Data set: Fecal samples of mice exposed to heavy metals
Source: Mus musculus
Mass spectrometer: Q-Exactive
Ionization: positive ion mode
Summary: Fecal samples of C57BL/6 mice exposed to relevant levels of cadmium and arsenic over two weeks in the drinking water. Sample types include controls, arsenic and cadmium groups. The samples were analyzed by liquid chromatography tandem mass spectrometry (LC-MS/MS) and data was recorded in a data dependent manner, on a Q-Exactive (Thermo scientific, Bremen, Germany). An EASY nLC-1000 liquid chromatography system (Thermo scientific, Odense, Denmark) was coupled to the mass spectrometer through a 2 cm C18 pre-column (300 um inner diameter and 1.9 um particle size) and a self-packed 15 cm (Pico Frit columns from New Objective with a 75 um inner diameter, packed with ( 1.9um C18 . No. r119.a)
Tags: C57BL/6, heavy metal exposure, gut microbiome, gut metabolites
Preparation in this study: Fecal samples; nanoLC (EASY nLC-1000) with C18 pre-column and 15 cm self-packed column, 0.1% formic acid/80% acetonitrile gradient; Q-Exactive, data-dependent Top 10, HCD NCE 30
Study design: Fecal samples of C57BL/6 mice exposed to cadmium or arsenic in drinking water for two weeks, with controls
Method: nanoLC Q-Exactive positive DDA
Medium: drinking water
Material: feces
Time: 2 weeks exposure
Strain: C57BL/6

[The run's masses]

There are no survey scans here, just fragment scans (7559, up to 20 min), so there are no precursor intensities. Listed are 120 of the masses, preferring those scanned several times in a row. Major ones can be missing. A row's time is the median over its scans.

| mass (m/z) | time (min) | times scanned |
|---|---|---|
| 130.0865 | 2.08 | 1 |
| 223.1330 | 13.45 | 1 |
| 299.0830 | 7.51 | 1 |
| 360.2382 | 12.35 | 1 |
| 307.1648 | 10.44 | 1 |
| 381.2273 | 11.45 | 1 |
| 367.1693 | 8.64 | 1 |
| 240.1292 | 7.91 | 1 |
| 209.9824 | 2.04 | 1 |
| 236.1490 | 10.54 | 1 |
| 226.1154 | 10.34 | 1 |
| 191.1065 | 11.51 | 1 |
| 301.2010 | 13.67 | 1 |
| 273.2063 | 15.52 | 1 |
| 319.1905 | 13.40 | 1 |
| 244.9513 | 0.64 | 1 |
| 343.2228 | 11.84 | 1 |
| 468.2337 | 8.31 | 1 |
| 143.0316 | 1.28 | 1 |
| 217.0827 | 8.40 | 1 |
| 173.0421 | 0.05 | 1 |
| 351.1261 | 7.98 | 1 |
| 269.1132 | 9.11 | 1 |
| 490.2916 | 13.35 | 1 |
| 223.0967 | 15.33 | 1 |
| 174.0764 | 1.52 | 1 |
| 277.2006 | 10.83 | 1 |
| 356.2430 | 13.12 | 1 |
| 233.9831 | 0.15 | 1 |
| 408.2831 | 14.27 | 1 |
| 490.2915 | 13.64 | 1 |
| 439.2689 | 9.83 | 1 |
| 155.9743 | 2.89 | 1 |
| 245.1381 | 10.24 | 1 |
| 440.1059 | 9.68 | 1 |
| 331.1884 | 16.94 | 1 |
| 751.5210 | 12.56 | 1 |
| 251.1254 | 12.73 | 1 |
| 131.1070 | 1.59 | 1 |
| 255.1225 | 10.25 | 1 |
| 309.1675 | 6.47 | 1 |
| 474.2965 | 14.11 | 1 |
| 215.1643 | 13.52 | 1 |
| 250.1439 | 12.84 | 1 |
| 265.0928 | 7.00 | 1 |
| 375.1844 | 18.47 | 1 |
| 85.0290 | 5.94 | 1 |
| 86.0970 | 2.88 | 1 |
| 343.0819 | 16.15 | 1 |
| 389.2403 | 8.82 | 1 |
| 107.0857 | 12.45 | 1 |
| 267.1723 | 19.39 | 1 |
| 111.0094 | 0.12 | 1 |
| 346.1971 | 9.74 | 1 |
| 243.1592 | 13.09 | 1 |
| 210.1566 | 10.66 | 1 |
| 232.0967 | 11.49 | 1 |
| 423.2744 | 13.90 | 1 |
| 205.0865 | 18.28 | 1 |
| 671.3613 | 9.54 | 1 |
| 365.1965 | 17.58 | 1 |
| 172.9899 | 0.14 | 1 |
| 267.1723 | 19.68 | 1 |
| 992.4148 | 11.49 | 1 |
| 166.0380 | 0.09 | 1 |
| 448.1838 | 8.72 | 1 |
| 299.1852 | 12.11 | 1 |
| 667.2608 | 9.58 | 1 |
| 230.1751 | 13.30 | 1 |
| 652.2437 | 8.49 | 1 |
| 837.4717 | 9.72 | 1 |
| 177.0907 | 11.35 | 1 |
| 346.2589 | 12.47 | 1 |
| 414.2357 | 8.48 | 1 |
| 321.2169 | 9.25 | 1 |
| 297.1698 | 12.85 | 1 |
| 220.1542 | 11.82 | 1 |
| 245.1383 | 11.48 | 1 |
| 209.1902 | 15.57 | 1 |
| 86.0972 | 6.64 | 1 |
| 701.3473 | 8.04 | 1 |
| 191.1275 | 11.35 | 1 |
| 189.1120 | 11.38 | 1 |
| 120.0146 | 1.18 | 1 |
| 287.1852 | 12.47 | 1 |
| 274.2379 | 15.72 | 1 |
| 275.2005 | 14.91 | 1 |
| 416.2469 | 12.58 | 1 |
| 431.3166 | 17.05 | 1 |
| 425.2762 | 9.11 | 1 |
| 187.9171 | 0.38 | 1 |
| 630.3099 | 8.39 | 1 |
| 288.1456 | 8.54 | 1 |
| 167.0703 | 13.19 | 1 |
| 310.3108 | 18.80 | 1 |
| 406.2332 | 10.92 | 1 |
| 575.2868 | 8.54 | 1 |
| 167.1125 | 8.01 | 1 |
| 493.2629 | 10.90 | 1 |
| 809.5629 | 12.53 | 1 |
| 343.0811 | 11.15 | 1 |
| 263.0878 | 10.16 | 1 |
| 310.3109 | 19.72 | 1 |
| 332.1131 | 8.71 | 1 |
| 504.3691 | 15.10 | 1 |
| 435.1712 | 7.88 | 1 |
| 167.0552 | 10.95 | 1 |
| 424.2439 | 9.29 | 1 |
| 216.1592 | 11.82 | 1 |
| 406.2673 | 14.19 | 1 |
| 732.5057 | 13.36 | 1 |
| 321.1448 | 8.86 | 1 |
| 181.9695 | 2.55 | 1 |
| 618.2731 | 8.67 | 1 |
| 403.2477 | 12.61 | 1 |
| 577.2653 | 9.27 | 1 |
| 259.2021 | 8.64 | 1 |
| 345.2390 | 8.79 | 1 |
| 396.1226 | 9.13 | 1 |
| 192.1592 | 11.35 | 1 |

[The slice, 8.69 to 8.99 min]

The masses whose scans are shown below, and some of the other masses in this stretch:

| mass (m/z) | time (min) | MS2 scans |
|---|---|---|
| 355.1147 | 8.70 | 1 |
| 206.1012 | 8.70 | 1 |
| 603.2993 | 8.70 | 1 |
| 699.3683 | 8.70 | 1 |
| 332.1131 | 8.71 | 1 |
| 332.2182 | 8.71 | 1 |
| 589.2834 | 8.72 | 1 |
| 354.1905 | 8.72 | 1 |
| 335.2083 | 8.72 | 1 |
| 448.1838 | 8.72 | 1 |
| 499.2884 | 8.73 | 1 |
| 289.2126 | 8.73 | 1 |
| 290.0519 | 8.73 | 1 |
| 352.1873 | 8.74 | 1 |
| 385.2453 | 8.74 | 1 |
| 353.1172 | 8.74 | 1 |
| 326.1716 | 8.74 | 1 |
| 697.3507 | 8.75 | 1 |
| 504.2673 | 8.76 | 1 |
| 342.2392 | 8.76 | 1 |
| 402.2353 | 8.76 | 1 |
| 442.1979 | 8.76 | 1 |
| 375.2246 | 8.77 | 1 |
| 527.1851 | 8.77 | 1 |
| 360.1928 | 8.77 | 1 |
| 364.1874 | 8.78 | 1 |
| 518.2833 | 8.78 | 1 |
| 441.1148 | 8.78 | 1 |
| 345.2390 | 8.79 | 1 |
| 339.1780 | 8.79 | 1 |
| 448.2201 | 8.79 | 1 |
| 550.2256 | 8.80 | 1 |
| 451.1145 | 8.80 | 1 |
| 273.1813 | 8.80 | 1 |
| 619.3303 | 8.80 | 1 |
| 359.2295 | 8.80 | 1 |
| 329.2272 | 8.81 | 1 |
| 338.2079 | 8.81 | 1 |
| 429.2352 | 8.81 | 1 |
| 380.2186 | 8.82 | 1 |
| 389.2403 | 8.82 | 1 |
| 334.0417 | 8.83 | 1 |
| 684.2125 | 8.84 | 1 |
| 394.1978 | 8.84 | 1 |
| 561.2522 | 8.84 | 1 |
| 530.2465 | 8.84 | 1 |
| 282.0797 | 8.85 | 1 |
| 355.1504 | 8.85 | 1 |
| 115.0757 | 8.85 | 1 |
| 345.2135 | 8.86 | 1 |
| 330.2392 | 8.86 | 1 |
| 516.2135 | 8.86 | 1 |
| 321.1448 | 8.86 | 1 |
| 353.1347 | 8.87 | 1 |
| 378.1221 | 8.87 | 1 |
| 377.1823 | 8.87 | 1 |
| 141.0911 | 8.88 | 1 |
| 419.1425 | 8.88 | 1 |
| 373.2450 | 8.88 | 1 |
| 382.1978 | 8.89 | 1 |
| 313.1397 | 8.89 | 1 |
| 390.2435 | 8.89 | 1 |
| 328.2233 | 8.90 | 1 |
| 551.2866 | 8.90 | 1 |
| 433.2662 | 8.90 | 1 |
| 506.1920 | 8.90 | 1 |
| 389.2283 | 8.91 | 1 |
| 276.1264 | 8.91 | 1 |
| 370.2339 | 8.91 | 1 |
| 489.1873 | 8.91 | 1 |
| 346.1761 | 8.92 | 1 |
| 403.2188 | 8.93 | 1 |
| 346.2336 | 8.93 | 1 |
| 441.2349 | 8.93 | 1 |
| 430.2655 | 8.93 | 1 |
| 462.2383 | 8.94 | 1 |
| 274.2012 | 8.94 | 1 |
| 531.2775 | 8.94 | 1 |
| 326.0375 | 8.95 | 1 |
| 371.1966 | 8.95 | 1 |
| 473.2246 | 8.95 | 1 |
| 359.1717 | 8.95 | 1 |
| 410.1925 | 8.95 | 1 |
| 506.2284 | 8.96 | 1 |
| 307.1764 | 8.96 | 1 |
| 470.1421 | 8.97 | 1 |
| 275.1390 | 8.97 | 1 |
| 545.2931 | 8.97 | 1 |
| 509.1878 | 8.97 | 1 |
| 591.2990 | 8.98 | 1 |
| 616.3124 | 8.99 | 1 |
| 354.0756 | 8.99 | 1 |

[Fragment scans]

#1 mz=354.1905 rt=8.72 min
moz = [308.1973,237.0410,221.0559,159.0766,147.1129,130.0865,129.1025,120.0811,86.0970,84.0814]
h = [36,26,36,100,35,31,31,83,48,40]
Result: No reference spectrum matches. No confident formula. Fragments with one fitting formula: 159.0766 C6H11N2O3+, 147.1129 C6H15N2O2+, 120.0811 C8H10N+, 86.0970 C5H12N+, 84.0814 C5H10N+. Often a marker: 120.0811 (phenylalanine immonium), 86.0970 (leucine or isoleucine immonium), 84.0814 (lysine or pipecolate immonium); isomers are possible.

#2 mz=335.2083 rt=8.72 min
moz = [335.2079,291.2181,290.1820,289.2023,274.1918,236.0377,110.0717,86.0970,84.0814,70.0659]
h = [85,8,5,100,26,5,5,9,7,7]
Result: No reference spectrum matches. Ranked ion formulas (unconfirmed): C17H27N4O3+, score 0.71. The first would be C17H26N4O3 as [M+H]+. If C17H27N4O3+: peaks explained: 291.2181 C16H27N4O+, 289.2023 C16H25N4O+, 274.1918 C16H24N3O+, 110.0717 C5H8N3+, 86.0970 C5H12N+, 84.0814 C5H10N+, 70.0659 C4H8N+.

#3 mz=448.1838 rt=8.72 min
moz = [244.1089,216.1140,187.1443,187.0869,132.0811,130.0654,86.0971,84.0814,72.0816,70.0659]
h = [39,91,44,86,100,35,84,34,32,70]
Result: Ion formula probably C20H31KN3O6+. This ion alone may not settle the call.
Peaks:
m/z 244.1089 C13H14N3O2+
m/z 216.1140 C12H14N3O+
m/z 187.1443 C9H19N2O2+
m/z 187.0869 C11H11N2O+
m/z 132.0811 C9H10N+
m/z 130.0654 C9H8N+
m/z 86.0971 C5H12N+
m/z 84.0814 C5H10N+
m/z 72.0816 C4H10N+
m/z 70.0659 C4H8N+

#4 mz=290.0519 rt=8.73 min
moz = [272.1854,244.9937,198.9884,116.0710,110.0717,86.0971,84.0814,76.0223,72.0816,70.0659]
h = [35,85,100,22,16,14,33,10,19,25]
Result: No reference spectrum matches. No confident formula. Precursor loses C2H7N to 244.9937, C3H9NO2 to 198.9884. Fragments with one fitting formula: 116.0710 C5H10NO2+, 86.0971 C5H12N+, 84.0814 C5H10N+, 72.0816 C4H10N+, 70.0659 C4H8N+. Often a marker: 84.0814 (lysine or pipecolate immonium), 70.0659 (proline immonium); isomers are possible.

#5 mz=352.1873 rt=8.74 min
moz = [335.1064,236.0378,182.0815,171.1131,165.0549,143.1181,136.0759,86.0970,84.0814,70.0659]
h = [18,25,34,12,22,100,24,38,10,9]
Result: Ion C17H26N3O5+, likely [M+H]+ of C17H25N3O5; structure open.
Structure candidates for C17H25N3O5 [M+H]+, most likely first:
Gly-Leu-Tyr, CC(C)CC(NC(=O)CN)C(=O)NC(Cc1ccc(O)cc1)C(=O)O (0.20)
Gly-Ile-Tyr, CCC(C)C(NC(=O)CN)C(=O)NC(Cc1ccc(O)cc1)C(=O)O (0.12)
other (0.68)
Peaks:
m/z 182.0815 C9H12NO3+ loss of C8H14N2O2
m/z 171.1131 C8H15N2O2+ loss of C9H11NO3
m/z 165.0549 C9H9O3+ loss of C8H17N3O2
m/z 143.1181 C7H15N2O+
m/z 136.0759 C8H10NO+
m/z 86.0970 C5H12N+
m/z 84.0814 C5H10N+
m/z 70.0659 C4H8N+

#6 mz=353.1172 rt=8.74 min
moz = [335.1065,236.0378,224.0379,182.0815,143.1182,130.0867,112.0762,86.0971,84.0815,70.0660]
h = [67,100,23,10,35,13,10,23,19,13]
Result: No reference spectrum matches. Ranked ion formulas (unconfirmed): C16H21N2O5S+, score 0.60. The first would be C16H20N2O5S as [M+H]+. If C16H21N2O5S+: peaks explained: 335.1065 C16H19N2O4S+, 236.0378 C11H10NO3S+, 224.0379 C10H10NO3S+, 182.0815 C9H12NO3+, 143.1182 C7H15N2O+, 130.0867 C6H12NO2+, 112.0762 C6H10NO+, 86.0971 C5H12N+, 84.0815 C5H10N+, 70.0660 C4H8N+. Precursor loses H2O to 335.1065.

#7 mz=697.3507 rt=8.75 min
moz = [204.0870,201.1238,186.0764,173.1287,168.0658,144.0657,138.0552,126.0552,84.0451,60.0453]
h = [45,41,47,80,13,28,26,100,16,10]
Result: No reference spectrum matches. No confident formula. Fragments with one fitting formula: 144.0657 C6H10NO3+, 84.0451 C4H6NO+, 60.0453 C2H6NO+. Often a marker: 84.0451 (glutamate or glutamine fragment); isomers are possible.

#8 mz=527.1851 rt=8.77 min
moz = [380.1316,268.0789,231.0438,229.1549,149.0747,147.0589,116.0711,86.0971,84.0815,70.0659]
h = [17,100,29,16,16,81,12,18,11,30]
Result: Ion C19H35N4O9S2+, likely [M+H]+ of C19H34N4O9S2; structure open.
Structure candidates for C19H34N4O9S2 [M+H]+, most likely first:
CC(C)(CO)C(O)C(=O)NCCC(=O)NCCSSCC(NC(=O)CCC(N)C(=O)O)C(=O)O (in silico) (0.13)
other (0.87)
Peaks:
m/z 380.1316 C14H26N3O5S2+ loss of C5H9NO4
m/z 229.1549 C11H21N2O3+
m/z 149.0747 C5H13N2OS+
m/z 147.0589 C5H11N2OS+
m/z 116.0711 C5H10NO2+
m/z 86.0971 C5H12N+
m/z 84.0815 C5H10N+
m/z 70.0659 C4H8N+

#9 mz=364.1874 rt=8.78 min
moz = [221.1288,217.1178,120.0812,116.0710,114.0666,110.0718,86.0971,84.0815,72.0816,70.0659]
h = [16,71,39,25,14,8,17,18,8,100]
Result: Tentatively Thr-Phe-Pro, CC(O)C(N)C(=O)NC(Cc1ccccc1)C(=O)N1CCCC1C(=O)O or a related isomer (C18H25N3O5, [M+H]+). Likely class: Carboxylic acids and derivatives.
Structure candidates for C18H25N3O5 [M+H]+, most likely first:
Thr-Phe-Pro, CC(O)C(N)C(=O)NC(Cc1ccccc1)C(=O)N1CCCC1C(=O)O (0.41)
Pro-Thr-Phe, CC(O)C(NC(=O)C1CCCN1)C(=O)NC(Cc1ccccc1)C(=O)O (0.04)
Phe-Thr-Pro, CC(O)C(NC(=O)C(N)Cc1ccccc1)C(=O)N1CCCC1C(=O)O (0.03)
other (0.52)
Peaks:
m/z 221.1288 C12H17N2O2+ loss of C6H9NO3
m/z 120.0812 C8H10N+
m/z 116.0710 C5H10NO2+
m/z 114.0666 C4H8N3O+
m/z 110.0718 C5H8N3+
m/z 86.0971 C5H12N+
m/z 84.0815 C5H10N+
m/z 72.0816 C4H10N+
m/z 70.0659 C4H8N+

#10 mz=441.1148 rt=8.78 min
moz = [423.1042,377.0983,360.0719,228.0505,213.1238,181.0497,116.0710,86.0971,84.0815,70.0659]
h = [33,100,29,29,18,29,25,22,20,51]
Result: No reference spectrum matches. No confident formula. Precursor loses H2O to 423.1042, CH2O2 + H2O to 377.0983. Fragments with one fitting formula: 116.0710 C5H10NO2+, 86.0971 C5H12N+, 84.0815 C5H10N+, 70.0659 C4H8N+. Often a marker: 86.0971 (leucine or isoleucine immonium), 84.0815 (lysine or pipecolate immonium), 70.0659 (proline immonium); isomers are possible.

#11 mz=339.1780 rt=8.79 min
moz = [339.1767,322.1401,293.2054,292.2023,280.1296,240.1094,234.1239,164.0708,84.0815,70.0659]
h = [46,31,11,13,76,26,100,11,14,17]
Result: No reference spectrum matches. No confident formula. Fragments with one fitting formula: 84.0815 C5H10N+, 70.0659 C4H8N+. Often a marker: 70.0659 (proline immonium); isomers are possible.

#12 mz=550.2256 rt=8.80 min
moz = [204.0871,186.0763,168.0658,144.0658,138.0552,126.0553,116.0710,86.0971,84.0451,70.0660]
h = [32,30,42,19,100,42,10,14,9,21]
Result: Composition C22H36N3O13+; not identified further. Likely class: Organooxygen compounds.
Peaks:
m/z 204.0871 C8H14NO5+
m/z 186.0763 C8H12NO4+
m/z 168.0658 C8H10NO3+
m/z 144.0658 C6H10NO3+
m/z 138.0552 C7H8NO2+
m/z 126.0553 C6H8NO2+
m/z 116.0710 C5H10NO2+
m/z 86.0971 C5H12N+
m/z 84.0451 C4H6NO+
m/z 70.0660 C4H8N+

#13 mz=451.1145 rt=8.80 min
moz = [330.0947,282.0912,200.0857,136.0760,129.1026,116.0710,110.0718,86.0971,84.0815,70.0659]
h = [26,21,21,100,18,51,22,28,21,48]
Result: Ion formula probably C16H27N4O5S3+.
Peaks:
m/z 330.0947 C13H20N3O3S2+ loss of C3H7NO2S
m/z 282.0912 C12H16N3O3S+ loss of C4H11NO2S2
m/z 200.0857 C8H14N3OS+
m/z 136.0760 C8H10NO+
m/z 129.1026 C6H13N2O+
m/z 116.0710 C5H10NO2+
m/z 110.0718 C5H8N3+
m/z 86.0971 C5H12N+
m/z 84.0815 C5H10N+
m/z 70.0659 C4H8N+

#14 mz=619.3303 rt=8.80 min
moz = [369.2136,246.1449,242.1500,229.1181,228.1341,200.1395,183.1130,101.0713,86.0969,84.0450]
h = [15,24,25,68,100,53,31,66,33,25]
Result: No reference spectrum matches. No confident formula. Fragments with one fitting formula: 101.0713 C4H9N2O+, 86.0969 C5H12N+, 84.0450 C4H6NO+. Often a marker: 86.0969 (leucine or isoleucine immonium), 84.0450 (glutamate or glutamine fragment); isomers are possible.

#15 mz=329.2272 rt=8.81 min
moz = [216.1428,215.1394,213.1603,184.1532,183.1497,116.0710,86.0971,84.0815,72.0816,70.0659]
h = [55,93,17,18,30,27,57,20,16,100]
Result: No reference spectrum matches. No confident formula. Fragments with one fitting formula: 116.0710 C5H10NO2+, 86.0971 C5H12N+, 84.0815 C5H10N+, 72.0816 C4H10N+, 70.0659 C4H8N+. Often a marker: 86.0971 (leucine or isoleucine immonium), 84.0815 (lysine or pipecolate immonium), 70.0659 (proline immonium); isomers are possible.

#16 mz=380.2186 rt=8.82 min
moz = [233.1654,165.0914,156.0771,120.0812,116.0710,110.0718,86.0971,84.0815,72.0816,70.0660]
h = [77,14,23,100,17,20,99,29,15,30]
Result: Ion C19H30N3O5+, likely [M+H]+ of C19H29N3O5; structure open.
Structure candidates for C19H29N3O5 [M+H]+, most likely first:
Ile-Phe-Thr, CCC(C)C(N)C(=O)NC(Cc1ccccc1)C(=O)NC(C(=O)O)C(C)O (0.11)
Leu-Phe-Thr, CC(C)CC(N)C(=O)NC(Cc1ccccc1)C(=O)NC(C(=O)O)C(C)O (0.10)
other (0.79)
Peaks:
m/z 233.1654 C14H21N2O+ loss of C5H9NO4
m/z 165.0914 C10H13O2+
m/z 156.0771 C6H10N3O2+
m/z 120.0812 C8H10N+
m/z 116.0710 C5H10NO2+
m/z 110.0718 C5H8N3+
m/z 86.0971 C5H12N+
m/z 84.0815 C5H10N+
m/z 72.0816 C4H10N+
m/z 70.0660 C4H8N+

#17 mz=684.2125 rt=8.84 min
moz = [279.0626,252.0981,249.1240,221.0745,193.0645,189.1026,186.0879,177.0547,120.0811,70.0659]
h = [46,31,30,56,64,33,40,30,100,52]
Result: Ion C27H38N7O10S2+, likely [M+H]+ of C27H37N7O10S2; structure open.
Structure candidates for C27H37N7O10S2 [M+H]+, most likely first:
CC1NC(=O)C(CC(N)=O)NC(=O)C(CCC(=O)O)NC(=O)C(Cc2ccccc2)NC(=O)C(N)CSSCC(C(=O)O)NC1=O (in silico) (0.13)
other (0.87)
Peaks:
m/z 252.0981 C11H14N3O4+
m/z 249.1240 C13H17N2O3+
m/z 221.0745 C11H13N2OS+
m/z 189.1026 C11H13N2O+
m/z 186.0879 C7H12N3O3+
m/z 177.0547 C10H9O3+
m/z 120.0811 C8H10N+
m/z 70.0659 C4H8N+

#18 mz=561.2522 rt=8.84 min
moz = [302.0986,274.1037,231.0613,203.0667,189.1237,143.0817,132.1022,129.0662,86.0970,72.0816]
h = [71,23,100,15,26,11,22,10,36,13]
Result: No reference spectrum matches. No confident formula. Fragments with one fitting formula: 143.0817 C6H11N2O2+, 129.0662 C5H9N2O2+, 86.0970 C5H12N+, 72.0816 C4H10N+. Often a marker: 86.0970 (leucine or isoleucine immonium); isomers are possible.

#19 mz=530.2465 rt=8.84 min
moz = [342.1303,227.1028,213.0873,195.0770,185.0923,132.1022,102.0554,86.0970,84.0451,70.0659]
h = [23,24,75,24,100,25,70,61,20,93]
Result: Ion C22H36N5O10+, likely [M+H]+ of C22H35N5O10; structure open. Likely class: Polypeptides.
Peaks:
m/z 342.1303 C14H20N3O7+ loss of C8H16N2O3
m/z 227.1028 C10H15N2O4+
m/z 213.0873 C9H13N2O4+
m/z 195.0770 C9H11N2O3+
m/z 185.0923 C8H13N2O3+
m/z 132.1022 C6H14NO2+
m/z 102.0554 C4H8NO2+
m/z 86.0970 C5H12N+
m/z 84.0451 C4H6NO+
m/z 70.0659 C4H8N+

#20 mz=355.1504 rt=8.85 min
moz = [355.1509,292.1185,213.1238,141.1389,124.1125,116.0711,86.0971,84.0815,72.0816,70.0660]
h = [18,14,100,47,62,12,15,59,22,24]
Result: Ion formula probably C16H23N2O7+. This ion alone may not settle the call.
Peaks:
m/z 355.1509 C16H23N2O7+ precursor
m/z 292.1185 C15H18NO5+ loss of CH5NO2
m/z 213.1238 C10H17N2O3+ loss of C6H6O4
m/z 141.1389 C8H17N2+
m/z 124.1125 C8H14N+
m/z 116.0711 C5H10NO2+
m/z 86.0971 C5H12N+
m/z 84.0815 C5H10N+
m/z 72.0816 C4H10N+
m/z 70.0660 C4H8N+

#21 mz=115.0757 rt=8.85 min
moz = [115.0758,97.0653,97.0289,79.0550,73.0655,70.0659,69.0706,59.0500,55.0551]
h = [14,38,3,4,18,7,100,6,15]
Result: Ion C6H11O2+, likely [M+H]+ of C6H10O2; structure open. Likely class: Lactones.
Peaks:
m/z 115.0758 C6H11O2+ precursor
m/z 97.0653 C6H9O+ loss of H2O
m/z 73.0655 C4H9O+ loss of C2H2O
m/z 69.0706 C5H9+ loss of CH2O2
m/z 59.0500 C3H7O+ loss of C3H4O
m/z 55.0551 C4H7+ loss of C2H4O2

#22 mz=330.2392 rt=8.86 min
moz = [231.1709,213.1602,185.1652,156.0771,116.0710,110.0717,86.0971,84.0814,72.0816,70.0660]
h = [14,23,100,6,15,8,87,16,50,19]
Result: Ion C16H32N3O4+, likely [M+H]+ of C16H31N3O4; structure open.
Structure candidates for C16H31N3O4 [M+H]+, most likely first:
Leu-Val-Val, CC(C)CC(N)C(=O)NC(C(=O)NC(C(=O)O)C(C)C)C(C)C (0.11)
Ile-Val-Val, CCC(C)C(N)C(=O)NC(C(=O)NC(C(=O)O)C(C)C)C(C)C (0.05)
Val-Ile-Val, CCC(C)C(NC(=O)C(N)C(C)C)C(=O)NC(C(=O)O)C(C)C (0.05)
Val-Leu-Val, CC(C)CC(NC(=O)C(N)C(C)C)C(=O)NC(C(=O)O)C(C)C (0.03)
other (0.76)
Peaks:
m/z 231.1709 C11H23N2O3+ loss of C5H9NO
m/z 213.1602 C11H21N2O2+ loss of C5H11NO2
m/z 185.1652 C10H21N2O+ loss of C6H11NO3
m/z 156.0771 C6H10N3O2+ loss of C10H22O2
m/z 116.0710 C5H10NO2+
m/z 110.0717 C5H8N3+
m/z 86.0971 C5H12N+
m/z 84.0814 C5H10N+
m/z 72.0816 C4H10N+
m/z 70.0660 C4H8N+

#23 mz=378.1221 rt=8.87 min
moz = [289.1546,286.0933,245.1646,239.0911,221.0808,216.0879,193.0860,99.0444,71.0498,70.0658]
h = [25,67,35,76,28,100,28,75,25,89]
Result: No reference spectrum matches. Ranked ion formulas (unconfirmed): C15H24NO8S+, score 0.33. Fragments with one fitting formula: 71.0498 C4H7O+, 70.0658 C4H8N+. Often a marker: 70.0658 (proline immonium); isomers are possible.

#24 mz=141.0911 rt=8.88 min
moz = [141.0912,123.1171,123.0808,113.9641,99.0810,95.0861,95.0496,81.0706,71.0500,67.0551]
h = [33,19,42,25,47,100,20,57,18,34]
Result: Ion C8H13O2+, likely [M+H]+ of C8H12O2; structure open.
Peaks:
m/z 141.0912 C8H13O2+ precursor
m/z 123.0808 C8H11O+ loss of H2O
m/z 99.0810 C6H11O+ loss of C2H2O
m/z 95.0861 C7H11+ loss of CH2O2
m/z 95.0496 C6H7O+ loss of C2H6O
m/z 81.0706 C6H9+ loss of C2H4O2
m/z 71.0500 C4H7O+ loss of C4H6O
m/z 67.0551 C5H7+ loss of C3H6O2

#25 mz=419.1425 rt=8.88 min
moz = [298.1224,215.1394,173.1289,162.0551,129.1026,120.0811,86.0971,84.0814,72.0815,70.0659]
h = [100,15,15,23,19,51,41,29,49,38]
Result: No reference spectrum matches. No confident formula. Fragments with one fitting formula: 120.0811 C8H10N+, 86.0971 C5H12N+, 84.0814 C5H10N+, 72.0815 C4H10N+, 70.0659 C4H8N+. Often a marker: 120.0811 (phenylalanine immonium), 86.0971 (leucine or isoleucine immonium), 84.0814 (lysine or pipecolate immonium); isomers are possible.

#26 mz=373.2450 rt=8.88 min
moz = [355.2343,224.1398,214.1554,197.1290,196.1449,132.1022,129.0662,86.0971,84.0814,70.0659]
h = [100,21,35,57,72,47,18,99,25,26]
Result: Ion C17H33N4O5+, likely [M+H]+ of C17H32N4O5; structure open.
Structure candidates for C17H32N4O5 [M+H]+, most likely first:
Gln-Ile-Leu, CCC(C)C(NC(=O)C(N)CCC(N)=O)C(=O)NC(CC(C)C)C(=O)O (0.08)
Gln-Leu-Ile, CCC(C)C(NC(=O)C(CC(C)C)NC(=O)C(N)CCC(N)=O)C(=O)O (0.05)
Gln-Leu-Leu, CC(C)CC(NC(=O)C(CC(C)C)NC(=O)C(N)CCC(N)=O)C(=O)O (0.05)
other (0.82)
Peaks:
m/z 355.2343 C17H31N4O4+ loss of H2O
m/z 224.1398 C11H18N3O2+ loss of C6H15NO3
m/z 214.1554 C10H20N3O2+ loss of C7H13NO3
m/z 197.1290 C10H17N2O2+ loss of C7H16N2O3
m/z 196.1449 C10H18N3O+ loss of C7H15NO4
m/z 132.1022 C6H14NO2+
m/z 129.0662 C5H9N2O2+
m/z 86.0971 C5H12N+
m/z 84.0814 C5H10N+
m/z 70.0659 C4H8N+

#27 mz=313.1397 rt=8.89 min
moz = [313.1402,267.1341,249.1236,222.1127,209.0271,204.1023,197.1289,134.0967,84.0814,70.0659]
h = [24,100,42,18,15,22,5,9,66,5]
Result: Ion formula probably C14H21N2O6+.
Structure candidates for C14H17NO6 [M+NH4]+, most likely first:
2-[[(1R)-1-carboxy-2-phenylethyl]amino]pentanedioic acid, O=C(O)CCC(NC(Cc1ccccc1)C(=O)O)C(=O)O (0.12)
other (0.88)
Peaks:
m/z 313.1402 C14H21N2O6+ precursor
m/z 267.1341 C13H19N2O4+ loss of CH2O2
m/z 249.1236 C13H17N2O3+ loss of CH2O2 + H2O
m/z 222.1127 C12H16NO3+ loss of C2H5NO3
m/z 204.1023 C12H14NO2+ loss of C2H7NO4
m/z 197.1289 C10H17N2O2+ loss of C4H4O4
m/z 134.0967 C9H12N+ loss of C5H9NO6
m/z 84.0814 C5H10N+
m/z 70.0659 C4H8N+

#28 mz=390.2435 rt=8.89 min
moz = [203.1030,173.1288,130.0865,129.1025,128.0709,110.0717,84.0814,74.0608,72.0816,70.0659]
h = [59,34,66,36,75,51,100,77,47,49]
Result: Ion C17H33N4O6+, likely [M+H]+ of C17H32N4O6; structure open. Likely class: Polypeptides. What was isolated is the M+1 isotope of that ion.

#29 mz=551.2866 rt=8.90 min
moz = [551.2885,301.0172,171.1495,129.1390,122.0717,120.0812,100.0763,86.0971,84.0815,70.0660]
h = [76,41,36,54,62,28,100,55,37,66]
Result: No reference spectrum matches. No confident formula. Fragments with one fitting formula: 129.1390 C7H17N2+, 120.0812 C8H10N+, 100.0763 C5H10NO+, 86.0971 C5H12N+, 84.0815 C5H10N+, 70.0660 C4H8N+. Often a marker: 120.0812 (phenylalanine immonium), 86.0971 (leucine or isoleucine immonium), 84.0815 (lysine or pipecolate immonium); isomers are possible.

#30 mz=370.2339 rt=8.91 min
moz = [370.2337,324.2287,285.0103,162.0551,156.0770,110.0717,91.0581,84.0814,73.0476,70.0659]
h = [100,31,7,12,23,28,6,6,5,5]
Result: Ion formula probably C18H32N3O5+. A better scan would help confirm this.
Peaks:
m/z 370.2337 C18H32N3O5+ precursor
m/z 324.2287 C17H30N3O3+ loss of CH2O2
m/z 162.0551 C9H8NO2+
m/z 156.0770 C6H10N3O2+
m/z 110.0717 C5H8N3+
m/z 84.0814 C5H10N+
m/z 70.0659 C4H8N+

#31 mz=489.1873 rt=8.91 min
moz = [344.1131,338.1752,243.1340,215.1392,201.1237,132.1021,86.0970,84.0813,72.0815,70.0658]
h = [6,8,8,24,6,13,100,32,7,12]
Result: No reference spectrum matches. Ranked ion formulas (unconfirmed): C24H29N2O9+, score 0.20. Fragments with one fitting formula: 86.0970 C5H12N+, 84.0813 C5H10N+, 72.0815 C4H10N+, 70.0658 C4H8N+. Often a marker: 86.0970 (leucine or isoleucine immonium), 84.0813 (lysine or pipecolate immonium); isomers are possible.

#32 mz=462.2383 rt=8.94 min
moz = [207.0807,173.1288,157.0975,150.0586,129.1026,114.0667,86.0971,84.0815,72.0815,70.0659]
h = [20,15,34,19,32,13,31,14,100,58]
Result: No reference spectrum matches. Ranked ion formulas (unconfirmed): C27H32N3O4+, score 0.26. Fragments with one fitting formula: 86.0971 C5H12N+, 84.0815 C5H10N+, 72.0815 C4H10N+, 70.0659 C4H8N+. Often a marker: 86.0971 (leucine or isoleucine immonium), 70.0659 (proline immonium); isomers are possible.

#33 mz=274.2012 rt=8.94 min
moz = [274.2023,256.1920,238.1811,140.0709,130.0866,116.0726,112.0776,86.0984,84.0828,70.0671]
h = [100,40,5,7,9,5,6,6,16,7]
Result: Ion C14H28NO4+, likely [M+H]+ of C14H27NO4; structure open. A better scan would help confirm this.
Structure candidates for C14H27NO4 [M+H]+, most likely first:
2-(nonylamino)pentanedioic acid, CCCCCCCCCNC(CCC(=O)O)C(=O)O (0.10)
other (0.90)
Peaks:
m/z 274.2023 C14H28NO4+ precursor
m/z 256.1920 C14H26NO3+ loss of H2O
m/z 238.1811 C14H24NO2+ loss of 2 H2O
m/z 140.0709 C7H10NO2+
m/z 130.0866 C6H12NO2+ loss of C8H16O2

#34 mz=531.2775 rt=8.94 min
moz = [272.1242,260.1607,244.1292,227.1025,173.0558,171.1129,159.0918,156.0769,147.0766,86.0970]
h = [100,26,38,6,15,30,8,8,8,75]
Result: Ion C22H39N6O9+, likely [M+H]+ of C22H38N6O9; structure open.
Peaks:
m/z 272.1242 C11H18N3O5+
m/z 260.1607 C11H22N3O4+
m/z 244.1292 C10H18N3O4+
m/z 173.0558 C6H9N2O4+
m/z 171.1129 C8H15N2O2+
m/z 159.0918 C10H11N2+
m/z 156.0769 C6H10N3O2+
m/z 147.0766 C5H11N2O3+
m/z 86.0970 C5H12N+

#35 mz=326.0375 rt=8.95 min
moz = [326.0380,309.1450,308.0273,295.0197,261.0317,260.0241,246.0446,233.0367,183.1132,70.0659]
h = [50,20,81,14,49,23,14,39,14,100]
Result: Likely Urothion, CSc1c(C(O)CO)sc2nc3nc(N)[nH]c(=O)c3nc12 (C11H11N5O3S2, [M+H]+). Likely class: Pteridines and derivatives.
Structure candidates for C11H11N5O3S2 [M+H]+, most likely first:
Urothion, CSc1c(C(O)CO)sc2nc3nc(N)[nH]c(=O)c3nc12 (0.74)
other (0.26)
Peaks:
m/z 326.0380 C11H12N5O3S2+ precursor
m/z 308.0273 C11H10N5O2S2+ loss of H2O
m/z 295.0197 C10H9N5O2S2+•
m/z 261.0317 C10H7N5O2S+•
m/z 260.0241 C10H6N5O2S+
m/z 246.0446 C10H8N5OS+ loss of CH4O2S
m/z 233.0367 C9H7N5OS+•
m/z 70.0659 C4H8N+

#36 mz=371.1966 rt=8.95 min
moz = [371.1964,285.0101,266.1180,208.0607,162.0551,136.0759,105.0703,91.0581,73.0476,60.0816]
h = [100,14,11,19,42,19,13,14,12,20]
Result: Ion C21H27N2O4+, likely [M]+ of C21H27N2O4; structure open.
Structure candidates for C21H27N2O4 [M]+, most likely first:
C[N+](C)(C)C(Cc1ccccc1)C(=O)NC(Cc1ccc(O)cc1)C(=O)O (in silico) (0.21)
other (0.79)
Peaks:
m/z 371.1964 C21H27N2O4+ precursor
m/z 266.1180 C17H16NO2+ loss of C4H11NO2
m/z 208.0607 C10H10NO4+ loss of C11H17N
m/z 162.0551 C9H8NO2+
m/z 136.0759 C8H10NO+
m/z 105.0703 C8H9+
m/z 60.0816 C3H10N+

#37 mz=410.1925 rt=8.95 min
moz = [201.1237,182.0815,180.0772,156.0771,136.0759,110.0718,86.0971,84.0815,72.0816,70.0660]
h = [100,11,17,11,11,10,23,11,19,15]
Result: Tentatively Asp-Ile-Tyr, CCC(C)C(NC(=O)C(N)CC(=O)O)C(=O)NC(Cc1ccc(O)cc1)C(=O)O or a related isomer (C19H27N3O7, [M+H]+). Likely class: Polypeptides.
Structure candidates for C19H27N3O7 [M+H]+, most likely first:
Asp-Ile-Tyr, CCC(C)C(NC(=O)C(N)CC(=O)O)C(=O)NC(Cc1ccc(O)cc1)C(=O)O (0.32)
Asp-Leu-Tyr, CC(C)CC(NC(=O)C(N)CC(=O)O)C(=O)NC(Cc1ccc(O)cc1)C(=O)O (0.08)
other (0.60)
Peaks:
m/z 201.1237 C9H17N2O3+
m/z 182.0815 C9H12NO3+
m/z 180.0772 C8H10N3O2+
m/z 156.0771 C6H10N3O2+
m/z 136.0759 C8H10NO+
m/z 110.0718 C5H8N3+
m/z 86.0971 C5H12N+
m/z 84.0815 C5H10N+
m/z 72.0816 C4H10N+
m/z 70.0660 C4H8N+

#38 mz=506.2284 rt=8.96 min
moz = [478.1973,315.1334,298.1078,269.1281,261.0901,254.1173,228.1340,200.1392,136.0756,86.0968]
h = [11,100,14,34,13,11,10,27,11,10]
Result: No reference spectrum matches. No confident formula. Precursor loses C2H4 to 478.1973. Fragments with one fitting formula: 86.0968 C5H12N+.

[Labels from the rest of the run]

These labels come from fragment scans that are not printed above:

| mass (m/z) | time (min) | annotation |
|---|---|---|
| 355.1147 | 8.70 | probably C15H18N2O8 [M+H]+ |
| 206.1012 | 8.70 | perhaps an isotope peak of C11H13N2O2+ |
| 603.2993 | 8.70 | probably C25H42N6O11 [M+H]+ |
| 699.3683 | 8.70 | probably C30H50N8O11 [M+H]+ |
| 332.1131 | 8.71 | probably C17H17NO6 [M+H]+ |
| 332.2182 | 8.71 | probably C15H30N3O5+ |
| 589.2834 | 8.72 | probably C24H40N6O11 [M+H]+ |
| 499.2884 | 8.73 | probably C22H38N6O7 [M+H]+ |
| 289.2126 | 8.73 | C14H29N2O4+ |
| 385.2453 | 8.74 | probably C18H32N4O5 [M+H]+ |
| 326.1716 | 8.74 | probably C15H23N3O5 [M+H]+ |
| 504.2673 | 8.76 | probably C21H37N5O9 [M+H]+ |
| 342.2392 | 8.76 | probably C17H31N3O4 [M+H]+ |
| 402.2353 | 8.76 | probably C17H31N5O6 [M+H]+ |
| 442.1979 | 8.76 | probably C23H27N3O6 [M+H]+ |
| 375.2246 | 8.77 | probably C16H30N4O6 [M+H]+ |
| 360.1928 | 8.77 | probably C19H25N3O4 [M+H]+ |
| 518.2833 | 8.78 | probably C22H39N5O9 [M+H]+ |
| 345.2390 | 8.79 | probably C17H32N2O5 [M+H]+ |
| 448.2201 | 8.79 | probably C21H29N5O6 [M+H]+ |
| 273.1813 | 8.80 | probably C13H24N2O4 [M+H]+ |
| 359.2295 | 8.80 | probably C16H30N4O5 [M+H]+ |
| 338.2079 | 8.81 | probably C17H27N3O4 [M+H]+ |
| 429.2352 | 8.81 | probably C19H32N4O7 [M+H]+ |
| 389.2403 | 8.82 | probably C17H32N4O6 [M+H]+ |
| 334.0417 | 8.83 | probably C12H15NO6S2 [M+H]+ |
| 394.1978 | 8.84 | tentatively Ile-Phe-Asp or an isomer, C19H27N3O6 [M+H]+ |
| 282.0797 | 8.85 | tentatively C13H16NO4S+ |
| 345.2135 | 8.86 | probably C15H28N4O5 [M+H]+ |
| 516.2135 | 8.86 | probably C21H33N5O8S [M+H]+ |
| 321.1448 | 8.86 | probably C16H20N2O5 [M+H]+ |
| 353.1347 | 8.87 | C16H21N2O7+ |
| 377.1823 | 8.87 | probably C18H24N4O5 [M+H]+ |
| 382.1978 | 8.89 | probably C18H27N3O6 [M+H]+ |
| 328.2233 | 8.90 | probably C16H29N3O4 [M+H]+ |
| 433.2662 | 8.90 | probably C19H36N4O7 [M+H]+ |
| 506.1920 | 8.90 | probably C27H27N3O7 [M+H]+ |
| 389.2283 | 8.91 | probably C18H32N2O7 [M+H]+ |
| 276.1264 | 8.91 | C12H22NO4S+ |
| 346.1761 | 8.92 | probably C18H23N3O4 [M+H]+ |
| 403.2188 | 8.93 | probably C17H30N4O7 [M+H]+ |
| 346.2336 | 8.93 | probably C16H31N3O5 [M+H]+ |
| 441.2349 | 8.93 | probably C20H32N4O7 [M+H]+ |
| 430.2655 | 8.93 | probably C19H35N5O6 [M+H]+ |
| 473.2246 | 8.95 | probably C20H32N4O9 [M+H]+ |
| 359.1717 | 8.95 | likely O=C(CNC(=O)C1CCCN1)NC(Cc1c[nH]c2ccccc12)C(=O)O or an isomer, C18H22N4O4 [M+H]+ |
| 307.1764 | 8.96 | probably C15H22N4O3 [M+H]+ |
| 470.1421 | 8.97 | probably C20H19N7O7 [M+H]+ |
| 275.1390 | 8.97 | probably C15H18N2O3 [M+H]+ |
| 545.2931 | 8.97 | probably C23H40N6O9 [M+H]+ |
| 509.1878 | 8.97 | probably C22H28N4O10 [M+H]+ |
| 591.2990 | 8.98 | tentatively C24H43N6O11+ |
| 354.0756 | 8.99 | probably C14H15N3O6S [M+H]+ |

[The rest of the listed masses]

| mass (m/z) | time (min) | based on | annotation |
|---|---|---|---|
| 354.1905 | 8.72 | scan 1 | not assigned |
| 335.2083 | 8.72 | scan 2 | not assigned |
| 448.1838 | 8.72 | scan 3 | tentatively C20H31KN3O6+ |
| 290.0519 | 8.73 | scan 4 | not assigned |
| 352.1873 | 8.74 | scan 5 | probably C17H25N3O5 [M+H]+ |
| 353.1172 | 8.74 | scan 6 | not assigned |
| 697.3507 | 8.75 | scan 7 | not assigned |
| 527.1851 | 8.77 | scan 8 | probably C19H34N4O9S2 [M+H]+ |
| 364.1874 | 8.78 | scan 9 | tentatively Thr-Phe-Pro or an isomer, C18H25N3O5 [M+H]+ |
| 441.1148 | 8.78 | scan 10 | not assigned |
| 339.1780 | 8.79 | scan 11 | not assigned |
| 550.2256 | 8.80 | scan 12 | C22H36N3O13+ |
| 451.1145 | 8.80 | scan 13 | tentatively C16H27N4O5S3+ |
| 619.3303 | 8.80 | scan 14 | not assigned |
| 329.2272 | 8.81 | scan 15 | not assigned |
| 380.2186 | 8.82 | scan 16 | probably C19H29N3O5 [M+H]+ |
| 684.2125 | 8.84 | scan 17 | probably C27H37N7O10S2 [M+H]+ |
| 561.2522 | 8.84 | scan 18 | not assigned |
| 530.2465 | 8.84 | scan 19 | probably C22H35N5O10 [M+H]+ |
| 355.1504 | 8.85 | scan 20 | tentatively C16H23N2O7+ |
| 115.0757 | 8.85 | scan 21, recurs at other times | probably C6H10O2 [M+H]+ (perhaps background, or a peak's tail) |
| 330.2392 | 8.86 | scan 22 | probably C16H31N3O4 [M+H]+ |
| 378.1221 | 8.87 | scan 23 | not assigned |
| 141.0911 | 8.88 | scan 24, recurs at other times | probably C8H12O2 [M+H]+ (perhaps background, or a peak's tail) |
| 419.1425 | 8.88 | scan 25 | not assigned |
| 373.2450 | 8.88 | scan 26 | probably C17H32N4O5 [M+H]+ |
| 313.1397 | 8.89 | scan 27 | tentatively C14H21N2O6+ |
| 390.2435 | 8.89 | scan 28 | perhaps an isotope peak of C17H33N4O6+ |
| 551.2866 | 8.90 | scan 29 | not assigned |
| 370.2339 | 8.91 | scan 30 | tentatively C18H32N3O5+ |
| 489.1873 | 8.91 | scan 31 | not assigned |
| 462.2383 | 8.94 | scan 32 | not assigned |
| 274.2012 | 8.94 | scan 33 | probably C14H27NO4 [M+H]+ |
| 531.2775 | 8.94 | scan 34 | probably C22H38N6O9 [M+H]+ |
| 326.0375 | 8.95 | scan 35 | likely Urothion, C11H11N5O3S2 [M+H]+ |
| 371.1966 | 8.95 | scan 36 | probably C21H27N2O4 [M]+ |
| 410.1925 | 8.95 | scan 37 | tentatively Asp-Ile-Tyr or an isomer, C19H27N3O7 [M+H]+ |
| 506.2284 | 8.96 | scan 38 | not assigned |
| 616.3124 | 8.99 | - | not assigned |